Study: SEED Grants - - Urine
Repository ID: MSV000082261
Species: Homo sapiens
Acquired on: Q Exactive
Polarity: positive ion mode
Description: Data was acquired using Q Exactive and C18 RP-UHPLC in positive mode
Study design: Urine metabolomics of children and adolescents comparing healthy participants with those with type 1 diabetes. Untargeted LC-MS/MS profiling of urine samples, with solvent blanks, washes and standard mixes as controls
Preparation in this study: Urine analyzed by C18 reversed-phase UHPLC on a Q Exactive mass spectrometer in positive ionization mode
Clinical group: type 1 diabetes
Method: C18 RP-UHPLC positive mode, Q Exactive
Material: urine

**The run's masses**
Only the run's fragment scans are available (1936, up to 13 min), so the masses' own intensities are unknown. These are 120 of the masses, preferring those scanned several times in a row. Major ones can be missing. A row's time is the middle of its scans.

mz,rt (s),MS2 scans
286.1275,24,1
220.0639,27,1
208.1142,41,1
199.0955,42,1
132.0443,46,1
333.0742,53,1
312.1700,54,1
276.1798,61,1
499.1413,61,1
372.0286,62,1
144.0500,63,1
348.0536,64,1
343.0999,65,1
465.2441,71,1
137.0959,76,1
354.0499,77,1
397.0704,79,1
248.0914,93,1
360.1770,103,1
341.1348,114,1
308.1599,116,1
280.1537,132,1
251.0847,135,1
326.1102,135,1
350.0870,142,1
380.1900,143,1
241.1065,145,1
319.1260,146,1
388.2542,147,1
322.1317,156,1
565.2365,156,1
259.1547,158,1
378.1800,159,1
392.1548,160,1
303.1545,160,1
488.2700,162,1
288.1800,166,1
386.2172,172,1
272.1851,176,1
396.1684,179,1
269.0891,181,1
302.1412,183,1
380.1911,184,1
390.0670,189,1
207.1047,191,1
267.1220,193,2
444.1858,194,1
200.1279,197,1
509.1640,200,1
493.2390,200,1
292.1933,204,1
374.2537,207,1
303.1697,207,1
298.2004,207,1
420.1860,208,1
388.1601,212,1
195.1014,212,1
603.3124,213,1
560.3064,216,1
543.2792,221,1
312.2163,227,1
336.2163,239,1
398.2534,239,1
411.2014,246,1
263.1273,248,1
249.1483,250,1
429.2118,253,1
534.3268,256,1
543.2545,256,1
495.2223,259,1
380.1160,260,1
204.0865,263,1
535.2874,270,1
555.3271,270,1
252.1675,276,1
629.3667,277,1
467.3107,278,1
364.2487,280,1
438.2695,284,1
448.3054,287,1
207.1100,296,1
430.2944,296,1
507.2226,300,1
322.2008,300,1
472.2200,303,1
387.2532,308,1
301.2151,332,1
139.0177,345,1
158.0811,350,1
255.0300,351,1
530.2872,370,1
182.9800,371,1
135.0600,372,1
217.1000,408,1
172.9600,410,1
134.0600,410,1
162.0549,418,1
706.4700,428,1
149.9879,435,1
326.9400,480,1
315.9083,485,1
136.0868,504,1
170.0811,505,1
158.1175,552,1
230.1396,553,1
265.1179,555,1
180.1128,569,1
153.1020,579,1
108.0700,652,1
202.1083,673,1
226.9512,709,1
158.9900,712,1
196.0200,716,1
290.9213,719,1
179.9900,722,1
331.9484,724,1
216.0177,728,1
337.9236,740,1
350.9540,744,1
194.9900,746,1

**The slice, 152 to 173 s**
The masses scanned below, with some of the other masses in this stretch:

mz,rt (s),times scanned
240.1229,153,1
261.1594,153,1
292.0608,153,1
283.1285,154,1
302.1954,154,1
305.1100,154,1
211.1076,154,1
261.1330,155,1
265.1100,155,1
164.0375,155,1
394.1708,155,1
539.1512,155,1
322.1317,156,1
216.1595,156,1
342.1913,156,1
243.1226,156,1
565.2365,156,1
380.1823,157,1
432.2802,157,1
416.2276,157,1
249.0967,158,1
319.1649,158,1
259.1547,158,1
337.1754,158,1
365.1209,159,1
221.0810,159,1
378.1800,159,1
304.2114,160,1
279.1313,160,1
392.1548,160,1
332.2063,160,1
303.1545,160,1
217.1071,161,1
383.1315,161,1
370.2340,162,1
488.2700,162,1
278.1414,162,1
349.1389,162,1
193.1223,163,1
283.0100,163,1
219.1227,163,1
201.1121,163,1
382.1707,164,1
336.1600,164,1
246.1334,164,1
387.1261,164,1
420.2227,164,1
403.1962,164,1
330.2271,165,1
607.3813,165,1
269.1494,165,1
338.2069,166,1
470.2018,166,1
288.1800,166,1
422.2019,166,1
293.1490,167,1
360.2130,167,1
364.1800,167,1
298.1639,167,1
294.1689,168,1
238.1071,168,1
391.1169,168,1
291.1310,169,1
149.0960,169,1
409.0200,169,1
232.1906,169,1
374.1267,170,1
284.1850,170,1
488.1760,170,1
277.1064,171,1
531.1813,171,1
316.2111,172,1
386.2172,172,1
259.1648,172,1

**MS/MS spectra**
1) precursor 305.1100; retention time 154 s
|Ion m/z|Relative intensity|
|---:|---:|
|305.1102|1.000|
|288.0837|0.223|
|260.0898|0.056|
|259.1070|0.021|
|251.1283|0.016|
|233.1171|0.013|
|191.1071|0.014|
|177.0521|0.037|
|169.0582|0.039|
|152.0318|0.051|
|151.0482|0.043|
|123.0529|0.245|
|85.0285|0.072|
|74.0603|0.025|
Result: C13H18N2NaO5+; most likely C13H18N2O5 as [M+Na]+. No structure assigned.
Peaks: 74.0603 = C3H8NO+; 85.0285 = C4H5O2+; 123.0529 = C4H8N2NaO+ (loss of C9H10O4); 151.0482 = C5H8N2NaO2+ (loss of C8H10O3); 152.0318 = C5H7NNaO3+ (loss of C8H11NO2); 169.0582 = C5H10N2NaO3+ (loss of C8H8O2); 177.0521 = C8H10NaO3+ (loss of C5H8N2O2); 191.1071 = C12H15O2+ (loss of CH3N2NaO3); 260.0898 = C12H15NNaO4+ (loss of CH3NO); 288.0837 = C13H15NNaO5+ (loss of NH3); 305.1102 = C13H18N2NaO5+ (precursor)

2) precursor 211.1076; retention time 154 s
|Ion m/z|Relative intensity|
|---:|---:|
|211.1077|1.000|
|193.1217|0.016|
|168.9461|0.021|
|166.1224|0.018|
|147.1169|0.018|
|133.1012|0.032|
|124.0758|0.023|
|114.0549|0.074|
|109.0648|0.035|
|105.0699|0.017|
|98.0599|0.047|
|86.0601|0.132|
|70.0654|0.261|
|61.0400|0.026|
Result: [M+H]+ of C10H14N2O3; a weak lead is Cyclic-Pro-hyp, O=C1C2CC(O)CN2C(=O)C2CCCN12 or something close to it. Likely class: Carboxylic acids and derivatives.
Candidates for C10H14N2O3 [M+H]+, with the chance of each: Cyclic-Pro-hyp, O=C1C2CC(O)CN2C(=O)C2CCCN12: 37%; other: 63%
Peaks: 70.0654 = C4H8N+ (loss of C6H7NO3); 86.0601 = C4H8NO+ (loss of C6H7NO2); 98.0599 = C5H8NO+ (loss of C5H7NO2); 105.0699 = C8H9+ (loss of C2H6N2O3); 109.0648 = C7H9O+ (loss of C3H6N2O2); 114.0549 = C5H8NO2+ (loss of C5H7NO); 124.0758 = C7H10NO+ (loss of C3H5NO2); 211.1077 = C10H15N2O3+ (precursor)

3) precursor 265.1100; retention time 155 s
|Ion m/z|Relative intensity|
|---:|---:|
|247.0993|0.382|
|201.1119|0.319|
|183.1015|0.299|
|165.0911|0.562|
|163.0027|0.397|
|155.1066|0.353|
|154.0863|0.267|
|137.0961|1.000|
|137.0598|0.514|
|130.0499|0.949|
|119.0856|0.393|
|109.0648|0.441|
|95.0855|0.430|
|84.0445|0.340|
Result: Precursor loses H2O to 247.0993. Low-mass fragments fit 155.1066 C9H15O2+, 137.0961 C9H13O+, 119.0856 C9H11+, 109.0648 C7H9O+, 95.0855 C7H11+, 84.0445 C4H6NO+. Formula: undetermined. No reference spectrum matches.

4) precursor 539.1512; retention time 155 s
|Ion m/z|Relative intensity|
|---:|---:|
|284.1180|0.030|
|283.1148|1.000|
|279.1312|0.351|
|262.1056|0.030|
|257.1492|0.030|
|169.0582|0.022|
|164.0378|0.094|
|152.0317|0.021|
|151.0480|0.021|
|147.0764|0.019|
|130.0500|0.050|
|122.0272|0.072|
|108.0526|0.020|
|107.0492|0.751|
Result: Ion formula probably C24H31N2O8S2+. This ion alone may not settle the call.
Peaks: 107.0492 = C7H7O+; 122.0272 = C3H8NO2S+; 130.0500 = C5H8NO3+; 164.0378 = C5H10NO3S+

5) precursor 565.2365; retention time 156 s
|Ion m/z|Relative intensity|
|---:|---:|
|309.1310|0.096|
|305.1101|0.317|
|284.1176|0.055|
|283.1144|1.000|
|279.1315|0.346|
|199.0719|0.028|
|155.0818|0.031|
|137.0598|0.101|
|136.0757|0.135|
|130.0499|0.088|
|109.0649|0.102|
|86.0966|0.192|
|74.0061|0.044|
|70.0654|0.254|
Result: Low-mass fragments fit 136.0757 C8H10NO+, 130.0499 C5H8NO3+, 109.0649 C7H9O+, 86.0966 C5H12N+, 70.0654 C4H8N+. Formula: undetermined. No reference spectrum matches.

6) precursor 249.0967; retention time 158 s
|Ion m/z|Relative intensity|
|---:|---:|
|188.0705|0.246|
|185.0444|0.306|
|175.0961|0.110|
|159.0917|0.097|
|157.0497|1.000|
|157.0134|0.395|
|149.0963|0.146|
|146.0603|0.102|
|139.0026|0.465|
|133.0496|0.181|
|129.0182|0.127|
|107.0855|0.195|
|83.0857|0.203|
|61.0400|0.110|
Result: C10H17O7+; most likely C10H16O7 as [M+H]+. No structure assigned.
Candidates for C10H16O7 [M+H]+, with the chance of each: 5-ethoxy-3-ethoxycarbonyl-3-hydroxy-5-oxopentanoic acid, CCOC(=O)CC(O)(CC(=O)O)C(=O)OCC: 38%; CCOC(=O)CC(O)(CC(=O)OCC)C(=O)O: 14%; 2-ethoxy-2-(2-ethoxy-2-oxoethyl)butanedioic acid, CCOC(=O)CC(CC(=O)O)(OCC)C(=O)O: 8%; other: 40%
Peaks: 83.0857 = C6H11+ (loss of C4H6O7); 107.0855 = C8H11+ (loss of C2H6O7); 129.0182 = C5H5O4+ (loss of C5H12O3); 133.0496 = C5H9O4+ (loss of C5H8O3); 157.0497 = C7H9O4+ (loss of C3H8O3); 175.0961 = C8H15O4+ (loss of C2H2O3); 185.0444 = C8H9O5+

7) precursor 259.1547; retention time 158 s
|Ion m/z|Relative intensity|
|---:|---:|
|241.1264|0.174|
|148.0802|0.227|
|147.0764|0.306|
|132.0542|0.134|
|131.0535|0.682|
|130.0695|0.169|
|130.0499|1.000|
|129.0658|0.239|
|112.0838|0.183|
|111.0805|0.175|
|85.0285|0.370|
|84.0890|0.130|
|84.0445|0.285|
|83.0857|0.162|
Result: Low-mass fragments fit 111.0805 C7H11O+, 85.0285 C4H5O2+, 84.0445 C4H6NO+, 83.0857 C6H11+. Formula: undetermined. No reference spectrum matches.

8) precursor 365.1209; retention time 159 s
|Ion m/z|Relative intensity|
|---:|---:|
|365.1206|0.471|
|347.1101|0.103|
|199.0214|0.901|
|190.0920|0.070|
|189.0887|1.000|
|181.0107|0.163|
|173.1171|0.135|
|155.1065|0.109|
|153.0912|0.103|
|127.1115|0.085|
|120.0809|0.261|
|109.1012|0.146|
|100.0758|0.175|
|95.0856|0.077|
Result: Precursor loses H2O to 347.1101, C6H8O6 to 189.0887. Low-mass fragments fit 173.1171 C9H17O3+, 155.1065 C9H15O2+, 120.0809 C8H10N+, 109.1012 C8H13+, 100.0758 C5H10NO+, 95.0856 C7H11+. Formula: undetermined. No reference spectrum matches.

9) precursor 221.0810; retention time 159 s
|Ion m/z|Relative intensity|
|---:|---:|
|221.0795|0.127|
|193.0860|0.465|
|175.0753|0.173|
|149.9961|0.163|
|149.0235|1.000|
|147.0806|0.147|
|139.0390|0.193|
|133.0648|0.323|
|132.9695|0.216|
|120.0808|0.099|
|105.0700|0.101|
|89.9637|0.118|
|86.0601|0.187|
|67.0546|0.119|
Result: Ion formula C12H13O4+; adduct and structure open.
Peaks: 67.0546 = C5H7+ (loss of C7H6O4); 105.0700 = C8H9+ (loss of C4H4O4); 133.0648 = C9H9O+ (loss of C3H4O3); 139.0390 = C7H7O3+ (loss of C5H6O); 147.0806 = C10H11O+ (loss of C2H2O3); 149.0235 = C8H5O3+ (loss of C4H8O); 175.0753 = C11H11O2+ (loss of CH2O2); 193.0860 = C11H13O3+ (loss of CO); 221.0795 = C12H13O4+ (precursor)

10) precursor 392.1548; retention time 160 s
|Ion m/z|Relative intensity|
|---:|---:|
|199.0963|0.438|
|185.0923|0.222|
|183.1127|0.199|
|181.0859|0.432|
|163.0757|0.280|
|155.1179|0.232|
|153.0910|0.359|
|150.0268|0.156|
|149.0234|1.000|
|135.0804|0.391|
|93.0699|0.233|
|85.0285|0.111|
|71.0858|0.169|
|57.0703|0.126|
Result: C16H26NO10+; most likely C16H22O10 as [M+NH4]+. No structure assigned.
Peaks: 57.0703 = C4H9+; 71.0858 = C5H11+; 85.0285 = C4H5O2+; 93.0699 = C7H9+; 135.0804 = C9H11O+; 149.0234 = C8H5O3+; 153.0910 = C9H13O2+; 163.0757 = C10H11O2+; 181.0859 = C10H13O3+; 199.0963 = C10H15O4+ (loss of C6H11NO6)

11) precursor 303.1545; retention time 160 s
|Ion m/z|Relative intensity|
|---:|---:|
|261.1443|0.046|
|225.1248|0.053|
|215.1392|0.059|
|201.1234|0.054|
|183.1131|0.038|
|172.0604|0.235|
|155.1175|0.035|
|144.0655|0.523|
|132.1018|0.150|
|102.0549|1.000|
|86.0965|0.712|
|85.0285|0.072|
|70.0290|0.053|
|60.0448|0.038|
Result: C13H23N2O6+; most likely C13H22N2O6 as [M+H]+. No structure assigned.
Peaks: 70.0290 = C3H4NO+; 85.0285 = C4H5O2+; 86.0965 = C5H12N+; 102.0549 = C4H8NO2+; 132.1018 = C6H14NO2+ (loss of C7H9NO4); 144.0655 = C6H10NO3+ (loss of C7H13NO3); 172.0604 = C7H10NO4+ (loss of C6H13NO2); 201.1234 = C9H17N2O3+ (loss of C4H6O3); 215.1392 = C10H19N2O3+ (loss of C3H4O3); 261.1443 = C11H21N2O5+ (loss of C2H2O)

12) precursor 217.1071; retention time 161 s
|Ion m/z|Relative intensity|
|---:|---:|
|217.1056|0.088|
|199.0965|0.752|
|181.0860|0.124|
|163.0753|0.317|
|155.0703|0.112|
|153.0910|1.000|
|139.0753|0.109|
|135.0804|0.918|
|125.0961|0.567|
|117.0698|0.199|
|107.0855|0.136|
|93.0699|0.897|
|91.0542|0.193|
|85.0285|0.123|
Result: C10H17O5+; most likely C10H16O5 as [M+H]+. No structure assigned.
Peaks: 85.0285 = C4H5O2+ (loss of C6H12O3); 91.0542 = C7H7+; 93.0699 = C7H9+ (loss of C3H8O5); 107.0855 = C8H11+ (loss of C2H6O5); 117.0698 = C9H9+; 125.0961 = C8H13O+ (loss of C2H4O4); 135.0804 = C9H11O+; 139.0753 = C8H11O2+ (loss of C2H6O3); 153.0910 = C9H13O2+ (loss of CH2O2 + H2O); 155.0703 = C8H11O3+ (loss of C2H6O2); 163.0753 = C10H11O2+ (loss of 3 H2O); 181.0860 = C10H13O3+ (loss of 2 H2O); 199.0965 = C10H15O4+ (loss of H2O); 217.1056 = C10H17O5+ (precursor)

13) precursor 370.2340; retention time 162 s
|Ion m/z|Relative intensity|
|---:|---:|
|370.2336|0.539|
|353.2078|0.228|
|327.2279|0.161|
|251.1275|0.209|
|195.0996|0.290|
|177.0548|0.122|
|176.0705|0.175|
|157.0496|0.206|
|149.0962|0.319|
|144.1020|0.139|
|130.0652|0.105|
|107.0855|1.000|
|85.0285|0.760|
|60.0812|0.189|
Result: Ion C18H32N3O5+; neutral C18H31N3O5, RDBE 5; structure open.
Peaks: 60.0812 = C3H10N+; 85.0285 = C4H5O2+; 107.0855 = C8H11+; 130.0652 = C9H8N+; 144.1020 = C7H14NO2+; 149.0962 = C10H13O+; 157.0496 = C7H9O4+; 176.0705 = C10H10NO2+; 177.0548 = C10H9O3+; 195.0996 = C9H13N3O2+•; 251.1275 = C14H19O4+ (loss of C4H13N3O); 327.2279 = C17H31N2O4+ (loss of HNCO); 353.2078 = C18H29N2O5+ (loss of NH3); 370.2336 = C18H32N3O5+ (precursor)

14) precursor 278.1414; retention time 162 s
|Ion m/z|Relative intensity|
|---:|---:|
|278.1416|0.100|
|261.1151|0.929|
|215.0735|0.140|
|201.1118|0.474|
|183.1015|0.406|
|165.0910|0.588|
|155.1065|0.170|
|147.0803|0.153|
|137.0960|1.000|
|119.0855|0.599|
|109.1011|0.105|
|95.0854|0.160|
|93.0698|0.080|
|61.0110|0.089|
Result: Ion formula C12H24NO4S+; adduct and structure open.
Peaks: 61.0110 = C2H5S+; 93.0698 = C7H9+; 95.0854 = C7H11+ (loss of C5H13NO4S); 109.1011 = C8H13+ (loss of C4H11NO4S); 119.0855 = C9H11+; 137.0960 = C9H13O+; 147.0803 = C10H11O+; 155.1065 = C9H15O2+ (loss of C3H9NO2S); 165.0910 = C10H13O2+; 183.1015 = C10H15O3+; 201.1118 = C10H17O4+ (loss of C2H7NS); 215.0735 = C10H15O3S+; 261.1151 = C12H21O4S+ (loss of NH3); 278.1416 = C12H24NO4S+ (precursor)

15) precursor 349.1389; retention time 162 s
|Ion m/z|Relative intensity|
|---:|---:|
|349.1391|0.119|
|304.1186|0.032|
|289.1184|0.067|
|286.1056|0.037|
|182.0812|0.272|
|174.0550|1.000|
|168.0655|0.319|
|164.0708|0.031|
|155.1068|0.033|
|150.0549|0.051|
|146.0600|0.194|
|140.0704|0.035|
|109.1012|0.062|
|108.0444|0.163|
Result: Ion formula C17H21N2O6+; adduct and structure open.
Peaks: 108.0444 = C6H6NO+; 109.1012 = C8H13+; 146.0600 = C9H8NO+; 150.0549 = C8H8NO2+ (loss of C9H13NO4); 168.0655 = C8H10NO3+ (loss of C9H11NO3); 174.0550 = C10H8NO2+ (loss of C7H13NO4); 182.0812 = C9H12NO3+ (loss of C8H9NO3); 289.1184 = C15H17N2O4+ (loss of C2H4O2); 349.1391 = C17H21N2O6+ (precursor)

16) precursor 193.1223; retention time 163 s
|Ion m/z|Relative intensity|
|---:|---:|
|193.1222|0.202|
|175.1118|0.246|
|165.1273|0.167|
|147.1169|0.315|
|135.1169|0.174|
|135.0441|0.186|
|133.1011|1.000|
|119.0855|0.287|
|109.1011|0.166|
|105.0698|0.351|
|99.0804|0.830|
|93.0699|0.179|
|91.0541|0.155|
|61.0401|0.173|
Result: Ion formula C12H17O2+; adduct and structure open.
Peaks: 91.0541 = C7H7+ (loss of C5H10O2); 93.0699 = C7H9+ (loss of C5H8O2); 99.0804 = C6H11O+ (loss of C6H6O); 105.0698 = C8H9+ (loss of C4H8O2); 109.1011 = C8H13+ (loss of C4H4O2); 119.0855 = C9H11+ (loss of C3H6O2); 133.1011 = C10H13+ (loss of C2H4O2); 135.0441 = C8H7O2+ (loss of C4H10); 135.1169 = C10H15+ (loss of C2H2O2); 147.1169 = C11H15+ (loss of CH2O2); 165.1273 = C11H17O+ (loss of CO); 175.1118 = C12H15O+ (loss of H2O); 193.1222 = C12H17O2+ (precursor)

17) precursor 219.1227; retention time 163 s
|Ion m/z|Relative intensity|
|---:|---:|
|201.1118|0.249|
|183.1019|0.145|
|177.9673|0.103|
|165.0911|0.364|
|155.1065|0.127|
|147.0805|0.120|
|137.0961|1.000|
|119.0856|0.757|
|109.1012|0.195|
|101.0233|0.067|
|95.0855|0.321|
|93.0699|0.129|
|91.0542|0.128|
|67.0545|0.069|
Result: C10H19O5+; most likely C10H18O5 as [M+H]+. No structure assigned.
Peaks: 67.0545 = C5H7+ (loss of C5H12O5); 91.0542 = C7H7+; 93.0699 = C7H9+; 95.0855 = C7H11+ (loss of C3H8O5); 101.0233 = C4H5O3+ (loss of C6H14O2); 109.1012 = C8H13+ (loss of C2H6O5); 119.0856 = C9H11+; 137.0961 = C9H13O+; 147.0805 = C10H11O+; 155.1065 = C9H15O2+ (loss of CH2O2 + H2O); 165.0911 = C10H13O2+ (loss of 3 H2O); 183.1019 = C10H15O3+ (loss of 2 H2O); 201.1118 = C10H17O4+ (loss of H2O)

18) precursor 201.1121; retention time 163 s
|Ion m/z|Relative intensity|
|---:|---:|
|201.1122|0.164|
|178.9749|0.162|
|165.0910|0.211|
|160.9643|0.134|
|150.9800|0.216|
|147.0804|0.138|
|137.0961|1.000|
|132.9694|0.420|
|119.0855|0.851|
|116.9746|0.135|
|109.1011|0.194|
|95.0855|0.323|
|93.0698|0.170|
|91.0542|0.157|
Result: Appears at about the same time as scan 17, and together they fit one molecule, C10H18O5, as [M+H]+ there and [M+H-H2O]+ here. That would make the ion C10H17O4+.
Peaks: 91.0542 = C7H7+; 93.0698 = C7H9+ (loss of C3H8O4); 95.0855 = C7H11+ (loss of C3H6O4); 109.1011 = C8H13+ (loss of C2H4O4); 119.0855 = C9H11+; 137.0961 = C9H13O+ (loss of CH2O2 + H2O); 147.0804 = C10H11O+ (loss of 3 H2O); 165.0910 = C10H13O2+ (loss of 2 H2O); 201.1122 = C10H17O4+ (precursor)

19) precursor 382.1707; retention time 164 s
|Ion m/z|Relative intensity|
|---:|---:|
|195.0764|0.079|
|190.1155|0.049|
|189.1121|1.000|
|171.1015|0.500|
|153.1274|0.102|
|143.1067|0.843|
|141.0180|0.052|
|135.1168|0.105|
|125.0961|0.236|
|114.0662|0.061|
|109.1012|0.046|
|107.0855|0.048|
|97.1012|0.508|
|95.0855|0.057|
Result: C15H28NO10+; most likely C15H24O10 as [M+NH4]+. No structure assigned.
Peaks: 95.0855 = C7H11+; 97.1012 = C7H13+; 107.0855 = C8H11+; 109.1012 = C8H13+; 125.0961 = C8H13O+; 135.1168 = C10H15+; 141.0180 = C6H5O4+; 143.1067 = C8H15O2+; 153.1274 = C10H17O+; 171.1015 = C9H15O3+; 189.1121 = C9H17O4+ (loss of C6H11NO6)

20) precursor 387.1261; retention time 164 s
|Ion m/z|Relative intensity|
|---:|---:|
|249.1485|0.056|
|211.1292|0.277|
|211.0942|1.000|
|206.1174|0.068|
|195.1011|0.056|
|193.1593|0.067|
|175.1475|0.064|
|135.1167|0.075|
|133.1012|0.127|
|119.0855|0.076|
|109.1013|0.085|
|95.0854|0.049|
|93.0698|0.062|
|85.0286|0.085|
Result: Appears at about the same time as scan 19, and together they fit one molecule, C15H24O10, as [M+NH4]+ there and [M+Na]+ here. So this ion is probably C15H24NaO10+.
Peaks: 85.0286 = C4H5O2+; 93.0698 = C7H9+; 95.0854 = C7H11+; 109.1013 = C8H13+; 119.0855 = C9H11+; 133.1012 = C10H13+; 135.1167 = C10H15+; 195.1011 = C11H15O3+ (loss of C4H9NaO7); 211.0942 = C9H16NaO4+ (loss of C6H8O6)

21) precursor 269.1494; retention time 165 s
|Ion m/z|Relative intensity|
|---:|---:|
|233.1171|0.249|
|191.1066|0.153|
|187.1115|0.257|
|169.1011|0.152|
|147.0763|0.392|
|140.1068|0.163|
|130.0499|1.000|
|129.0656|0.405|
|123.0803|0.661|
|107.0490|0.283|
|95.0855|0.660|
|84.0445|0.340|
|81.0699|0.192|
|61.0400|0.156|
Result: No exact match. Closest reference: FA 10:2 amide of glutamine ([M+H]+ 297.1809), shifted by -28.0313 (-C2H4). Likely C13H20N2O4, observed as [M+H]+. Reads as C2H4 fewer (chain two carbons shorter). The link is tentative.
Peaks: 81.0699 = C6H9+ (loss of C7H12N2O4); 84.0445 = C4H6NO+ (loss of C9H15NO3); 95.0855 = C7H11+ (loss of C6H10N2O4); 107.0490 = C7H7O+ (loss of C6H14N2O3); 123.0803 = C8H11O+ (loss of C5H10N2O3); 129.0656 = C5H9N2O2+ (loss of C8H12O2); 130.0499 = C5H8NO3+ (loss of C8H13NO); 140.1068 = C8H14NO+ (loss of C5H7NO3); 147.0763 = C5H11N2O3+ (loss of C8H10O); 191.1066 = C12H15O2+ (loss of CH6N2O2)

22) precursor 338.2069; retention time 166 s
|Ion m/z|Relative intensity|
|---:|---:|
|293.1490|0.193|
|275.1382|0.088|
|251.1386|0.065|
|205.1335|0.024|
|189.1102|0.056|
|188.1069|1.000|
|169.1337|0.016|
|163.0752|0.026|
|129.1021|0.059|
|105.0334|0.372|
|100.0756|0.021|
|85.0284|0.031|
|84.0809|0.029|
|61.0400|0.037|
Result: Precursor loses C2H7N to 293.1490. Candidate ion formulas, none certain: C17H28N3O4+ 0.67. Top candidate: [M+H]+ of C17H27N3O4. Assuming C17H28N3O4+: assigned ions: 293.1490 C15H21N2O4+, 275.1382 C15H19N2O3+, 251.1386 C13H19N2O3+, 188.1069 C12H14NO+, 129.1021 C6H13N2O+, 105.0334 C7H5O+. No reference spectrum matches.

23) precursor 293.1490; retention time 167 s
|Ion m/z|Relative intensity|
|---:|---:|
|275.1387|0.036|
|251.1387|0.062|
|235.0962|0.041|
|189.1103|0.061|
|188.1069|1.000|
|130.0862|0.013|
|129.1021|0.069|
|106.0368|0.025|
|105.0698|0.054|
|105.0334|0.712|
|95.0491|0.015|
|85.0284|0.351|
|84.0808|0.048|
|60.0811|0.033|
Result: Ion formula C15H21N2O4+; adduct and structure open. Likely class: Benzene and substituted derivatives.
Peaks: 84.0808 = C5H10N+; 85.0284 = C4H5O2+; 105.0334 = C7H5O+ (loss of C8H16N2O3); 105.0698 = C8H9+ (loss of C7H12N2O4); 129.1021 = C6H13N2O+ (loss of C9H8O3); 188.1069 = C12H14NO+ (loss of C3H7NO3); 235.0962 = C13H15O4+ (loss of C2H6N2); 251.1387 = C13H19N2O3+ (loss of C2H2O)

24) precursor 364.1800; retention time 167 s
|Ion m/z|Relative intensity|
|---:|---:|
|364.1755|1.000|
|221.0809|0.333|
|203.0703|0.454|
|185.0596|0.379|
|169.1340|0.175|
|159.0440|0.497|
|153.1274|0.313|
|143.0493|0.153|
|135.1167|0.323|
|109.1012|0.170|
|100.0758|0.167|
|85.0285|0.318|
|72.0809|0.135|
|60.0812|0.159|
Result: Low-mass fragments fit 169.1340 C9H17N2O+, 153.1274 C10H17O+, 135.1167 C10H15+, 109.1012 C8H13+, 100.0758 C5H10NO+, 85.0285 C4H5O2+, 72.0809 C4H10N+, 60.0812 C3H10N+. Formula: undetermined. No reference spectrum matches.

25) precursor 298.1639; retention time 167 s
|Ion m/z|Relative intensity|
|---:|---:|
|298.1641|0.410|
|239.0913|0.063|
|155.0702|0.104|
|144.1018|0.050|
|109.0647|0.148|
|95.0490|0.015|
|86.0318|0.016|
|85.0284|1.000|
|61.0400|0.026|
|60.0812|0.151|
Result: Ion formula C15H24NO5+; adduct and structure open. This ion alone may not settle the call.
Peaks: 60.0812 = C3H10N+; 85.0284 = C4H5O2+; 109.0647 = C7H9O+ (loss of C8H15NO4); 144.1018 = C7H14NO2+ (loss of C8H10O3); 155.0702 = C8H11O3+ (loss of C7H13NO2); 239.0913 = C12H15O5+ (loss of C3H9N); 298.1641 = C15H24NO5+ (precursor)

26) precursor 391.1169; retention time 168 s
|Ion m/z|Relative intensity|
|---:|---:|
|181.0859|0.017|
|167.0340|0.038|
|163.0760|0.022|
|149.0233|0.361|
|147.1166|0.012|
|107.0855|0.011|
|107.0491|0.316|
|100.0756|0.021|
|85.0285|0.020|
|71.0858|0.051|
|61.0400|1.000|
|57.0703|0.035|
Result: Candidate ion formulas, none certain: C15H23N2O8S+ 0.77. Top candidate: [M+H]+ of C15H22N2O8S. Assuming C15H23N2O8S+: assigned product ions: 149.0233 C8H5O3+, 107.0491 C7H7O+, 71.0858 C5H11+. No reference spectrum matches.

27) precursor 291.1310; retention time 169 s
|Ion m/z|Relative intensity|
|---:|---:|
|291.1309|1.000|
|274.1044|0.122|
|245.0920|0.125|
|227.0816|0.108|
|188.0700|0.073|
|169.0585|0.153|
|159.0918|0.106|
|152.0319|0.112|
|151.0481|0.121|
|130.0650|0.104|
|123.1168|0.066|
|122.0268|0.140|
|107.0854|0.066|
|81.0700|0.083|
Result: Appears at about the same time as scan 21, and together they fit one molecule, C13H20N2O4, as [M+H]+ there and [M+Na]+ here. So this ion is probably C13H20N2NaO4+.
Peaks: 81.0700 = C6H9+; 107.0854 = C8H11+ (loss of C5H9N2NaO4); 123.1168 = C9H15+ (loss of C4H5N2NaO4); 130.0650 = C9H8N+; 151.0481 = C5H8N2NaO2+ (loss of C8H12O2); 152.0319 = C5H7NNaO3+ (loss of C8H13NO); 159.0918 = C10H11N2+; 169.0585 = C5H10N2NaO3+ (loss of C8H10O); 188.0700 = C11H10NO2+; 274.1044 = C13H17NNaO4+ (loss of NH3); 291.1309 = C13H20N2NaO4+ (precursor)

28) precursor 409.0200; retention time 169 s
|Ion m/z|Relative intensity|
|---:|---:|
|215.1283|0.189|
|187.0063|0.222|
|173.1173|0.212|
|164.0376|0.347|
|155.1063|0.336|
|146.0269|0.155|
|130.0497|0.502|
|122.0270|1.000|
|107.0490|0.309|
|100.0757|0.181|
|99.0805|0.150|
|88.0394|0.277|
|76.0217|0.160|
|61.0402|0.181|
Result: Low-mass fragments fit 173.1173 C9H17O3+, 130.0497 C5H8NO3+, 107.0490 C7H7O+, 100.0757 C5H10NO+, 99.0805 C6H11O+, 88.0394 C3H6NO2+. Formula: undetermined. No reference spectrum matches.

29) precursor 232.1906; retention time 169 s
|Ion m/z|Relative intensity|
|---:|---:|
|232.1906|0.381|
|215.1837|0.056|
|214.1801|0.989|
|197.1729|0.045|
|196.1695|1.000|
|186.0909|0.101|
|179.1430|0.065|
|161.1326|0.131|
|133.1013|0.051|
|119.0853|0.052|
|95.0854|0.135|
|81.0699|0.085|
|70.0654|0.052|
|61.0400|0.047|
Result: C12H26NO3+; most likely C12H25NO3 as [M+H]+. No structure assigned.
Peaks: 70.0654 = C4H8N+ (loss of C8H18O3); 81.0699 = C6H9+; 95.0854 = C7H11+; 119.0853 = C9H11+; 133.1013 = C10H13+; 161.1326 = C12H17+; 179.1430 = C12H19O+ (loss of 2 H2O + NH3); 196.1695 = C12H22NO+ (loss of 2 H2O); 214.1801 = C12H24NO2+ (loss of H2O); 232.1906 = C12H26NO3+ (precursor)

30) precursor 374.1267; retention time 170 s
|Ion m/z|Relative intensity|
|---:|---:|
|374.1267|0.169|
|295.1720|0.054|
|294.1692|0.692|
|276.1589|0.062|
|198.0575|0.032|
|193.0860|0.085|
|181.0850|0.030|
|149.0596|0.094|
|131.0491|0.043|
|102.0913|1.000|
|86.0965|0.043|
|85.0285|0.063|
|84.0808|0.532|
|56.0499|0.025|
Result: C16H24NO7S+; most likely C16H23NO7S as [M+H]+. No structure assigned.
Candidates for C16H23NO7S [M+H]+, with the chance of each: O=C(CCCCc1ccc(O)c(OS(=O)(=O)O)c1)N1CCC(O)CC1: 46%; O=C(CCCCc1ccc(O)c(OS(=O)(=O)O)c1)N1CCCC(O)C1 (in silico): 3%; other: 51%
Peaks: 84.0808 = C5H10N+; 85.0285 = C4H5O2+; 86.0965 = C5H12N+; 102.0913 = C5H12NO+; 131.0491 = C9H7O+; 149.0596 = C9H9O2+; 193.0860 = C11H13O3+ (loss of C5H11NO4S); 276.1589 = C16H22NO3+ (loss of H2O4S); 294.1692 = C16H24NO4+ (loss of SO3); 374.1267 = C16H24NO7S+ (precursor)

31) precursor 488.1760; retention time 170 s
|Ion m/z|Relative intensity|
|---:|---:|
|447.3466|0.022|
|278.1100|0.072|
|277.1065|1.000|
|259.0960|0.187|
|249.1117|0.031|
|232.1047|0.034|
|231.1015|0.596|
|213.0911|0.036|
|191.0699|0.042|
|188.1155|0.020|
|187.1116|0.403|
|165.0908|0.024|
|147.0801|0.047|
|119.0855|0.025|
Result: C21H30NO12+; most likely C21H26O12 as [M+NH4]+. No structure assigned.
Peaks: 147.0801 = C10H11O+; 187.1116 = C13H15O+; 191.0699 = C11H11O3+; 231.1015 = C14H15O3+; 259.0960 = C15H15O4+; 277.1065 = C15H17O5+

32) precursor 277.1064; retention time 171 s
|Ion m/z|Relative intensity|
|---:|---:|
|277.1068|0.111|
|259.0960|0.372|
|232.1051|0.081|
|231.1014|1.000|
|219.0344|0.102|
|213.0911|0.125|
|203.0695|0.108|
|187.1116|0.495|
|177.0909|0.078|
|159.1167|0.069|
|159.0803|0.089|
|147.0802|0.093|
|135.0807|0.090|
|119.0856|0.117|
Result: Ion formula C15H17O5+; adduct and structure open.
Peaks: 119.0856 = C9H11+ (loss of C6H6O5); 135.0807 = C9H11O+ (loss of C6H6O4); 147.0802 = C10H11O+ (loss of C5H6O4); 159.0803 = C11H11O+ (loss of C4H6O4); 159.1167 = C12H15+ (loss of C3H2O5); 177.0909 = C11H13O2+ (loss of C4H4O3); 187.1116 = C13H15O+ (loss of C2H2O4); 203.0695 = C12H11O3+ (loss of C3H6O2); 213.0911 = C14H13O2+ (loss of CH2O2 + H2O); 231.1014 = C14H15O3+ (loss of CH2O2); 259.0960 = C15H15O4+ (loss of H2O); 277.1068 = C15H17O5+ (precursor)

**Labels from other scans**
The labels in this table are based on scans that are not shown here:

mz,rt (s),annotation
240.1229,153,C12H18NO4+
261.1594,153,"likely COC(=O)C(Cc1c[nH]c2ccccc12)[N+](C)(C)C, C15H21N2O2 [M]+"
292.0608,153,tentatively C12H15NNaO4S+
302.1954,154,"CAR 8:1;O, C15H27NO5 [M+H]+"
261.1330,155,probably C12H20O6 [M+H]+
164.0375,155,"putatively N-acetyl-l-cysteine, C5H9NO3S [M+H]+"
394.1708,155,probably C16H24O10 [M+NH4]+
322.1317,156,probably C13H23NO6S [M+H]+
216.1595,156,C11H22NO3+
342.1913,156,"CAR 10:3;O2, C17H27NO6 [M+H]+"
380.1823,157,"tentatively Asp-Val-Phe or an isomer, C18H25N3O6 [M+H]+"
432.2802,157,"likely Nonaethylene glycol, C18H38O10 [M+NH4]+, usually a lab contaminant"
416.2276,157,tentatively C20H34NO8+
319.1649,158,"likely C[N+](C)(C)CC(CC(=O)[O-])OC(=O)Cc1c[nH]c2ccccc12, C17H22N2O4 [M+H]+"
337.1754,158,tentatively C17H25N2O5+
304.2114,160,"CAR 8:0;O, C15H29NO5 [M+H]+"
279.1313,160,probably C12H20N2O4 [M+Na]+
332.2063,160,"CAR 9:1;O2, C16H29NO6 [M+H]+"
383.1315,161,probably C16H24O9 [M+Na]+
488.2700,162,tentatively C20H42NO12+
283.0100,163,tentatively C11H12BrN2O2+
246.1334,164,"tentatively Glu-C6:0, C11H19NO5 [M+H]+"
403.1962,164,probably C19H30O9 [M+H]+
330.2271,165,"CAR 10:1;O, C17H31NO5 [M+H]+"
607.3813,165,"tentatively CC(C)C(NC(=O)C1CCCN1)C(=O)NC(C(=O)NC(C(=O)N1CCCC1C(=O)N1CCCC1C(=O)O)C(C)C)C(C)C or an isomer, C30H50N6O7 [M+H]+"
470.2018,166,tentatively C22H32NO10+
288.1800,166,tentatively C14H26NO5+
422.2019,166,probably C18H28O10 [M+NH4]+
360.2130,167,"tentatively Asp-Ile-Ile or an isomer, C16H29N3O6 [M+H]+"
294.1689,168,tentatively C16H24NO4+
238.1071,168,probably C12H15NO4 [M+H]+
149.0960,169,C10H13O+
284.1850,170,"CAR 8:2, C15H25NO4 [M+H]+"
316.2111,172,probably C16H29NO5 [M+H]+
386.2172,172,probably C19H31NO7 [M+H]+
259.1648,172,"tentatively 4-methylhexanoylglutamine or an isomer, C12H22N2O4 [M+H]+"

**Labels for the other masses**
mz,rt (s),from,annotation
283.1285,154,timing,probably [M+H]+ of the molecule that gives 305.1100 (C13H18N2O5)
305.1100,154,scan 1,probably C13H18N2O5 [M+Na]+
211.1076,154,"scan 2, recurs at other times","tentatively Cyclic-Pro-hyp or an isomer, C10H14N2O3 [M+H]+ (perhaps background, or a peak's tail)"
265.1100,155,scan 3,unlabelled
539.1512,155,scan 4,tentatively C24H31N2O8S2+
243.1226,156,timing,probably [M+H-H2O]+ of the molecule that gives 261.1330 (C12H20O6)
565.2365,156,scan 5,unlabelled
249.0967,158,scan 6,probably C10H16O7 [M+H]+
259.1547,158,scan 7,unlabelled
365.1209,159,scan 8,unlabelled
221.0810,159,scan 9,C12H13O4+
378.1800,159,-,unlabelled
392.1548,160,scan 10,probably C16H22O10 [M+NH4]+
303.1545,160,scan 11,probably C13H22N2O6 [M+H]+
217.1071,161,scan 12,probably C10H16O5 [M+H]+
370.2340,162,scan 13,C18H32N3O5+
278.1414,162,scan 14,C12H24NO4S+
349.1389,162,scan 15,C17H21N2O6+
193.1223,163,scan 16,C12H17O2+
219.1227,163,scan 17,probably C10H18O5 [M+H]+
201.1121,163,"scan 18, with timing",probably [M+H-H2O]+ of the molecule that gives 219.1227 (C10H18O5)
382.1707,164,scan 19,probably C15H24O10 [M+NH4]+
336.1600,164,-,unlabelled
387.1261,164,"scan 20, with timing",probably [M+Na]+ of the molecule that gives 382.1707 (C15H24O10)
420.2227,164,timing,probably [M+NH4]+ of the molecule that gives 403.1962 (C19H30O9)
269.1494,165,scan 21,probably C13H20N2O4 [M+H]+
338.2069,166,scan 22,unlabelled
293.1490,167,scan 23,C15H21N2O4+
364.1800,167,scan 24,unlabelled
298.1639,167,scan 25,probably C15H24NO5+
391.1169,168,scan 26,unlabelled
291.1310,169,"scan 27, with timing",probably [M+Na]+ of the molecule that gives 269.1494 (C13H20N2O4)
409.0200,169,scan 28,unlabelled
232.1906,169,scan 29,probably C12H25NO3 [M+H]+
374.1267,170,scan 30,probably C16H23NO7S [M+H]+
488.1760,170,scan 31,probably C21H26O12 [M+NH4]+
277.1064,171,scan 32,C15H17O5+
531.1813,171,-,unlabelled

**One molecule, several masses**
- At 154 s, 2 masses probably come from one molecule, C13H18N2O5: 305.1100 [M+Na]+ and 283.1285 [M+H]+.
- At 155 s, 2 masses probably come from one molecule, C12H20O6: 261.1330 [M+H]+ and 243.1226 [M+H-H2O]+.
- At 163 s, 2 masses probably come from one molecule, C10H18O5: 219.1227 [M+H]+ and 201.1121 [M+H-H2O]+.
- At 164 s, 2 masses probably come from one molecule, C15H24O10: 382.1707 [M+NH4]+ and 387.1261 [M+Na]+.
- At 164 s, 2 masses probably come from one molecule, C19H30O9: 403.1962 [M+H]+ and 420.2227 [M+NH4]+.
- At 165 s, 2 masses probably come from one molecule, C13H20N2O4: 269.1494 [M+H]+ and 291.1310 [M+Na]+.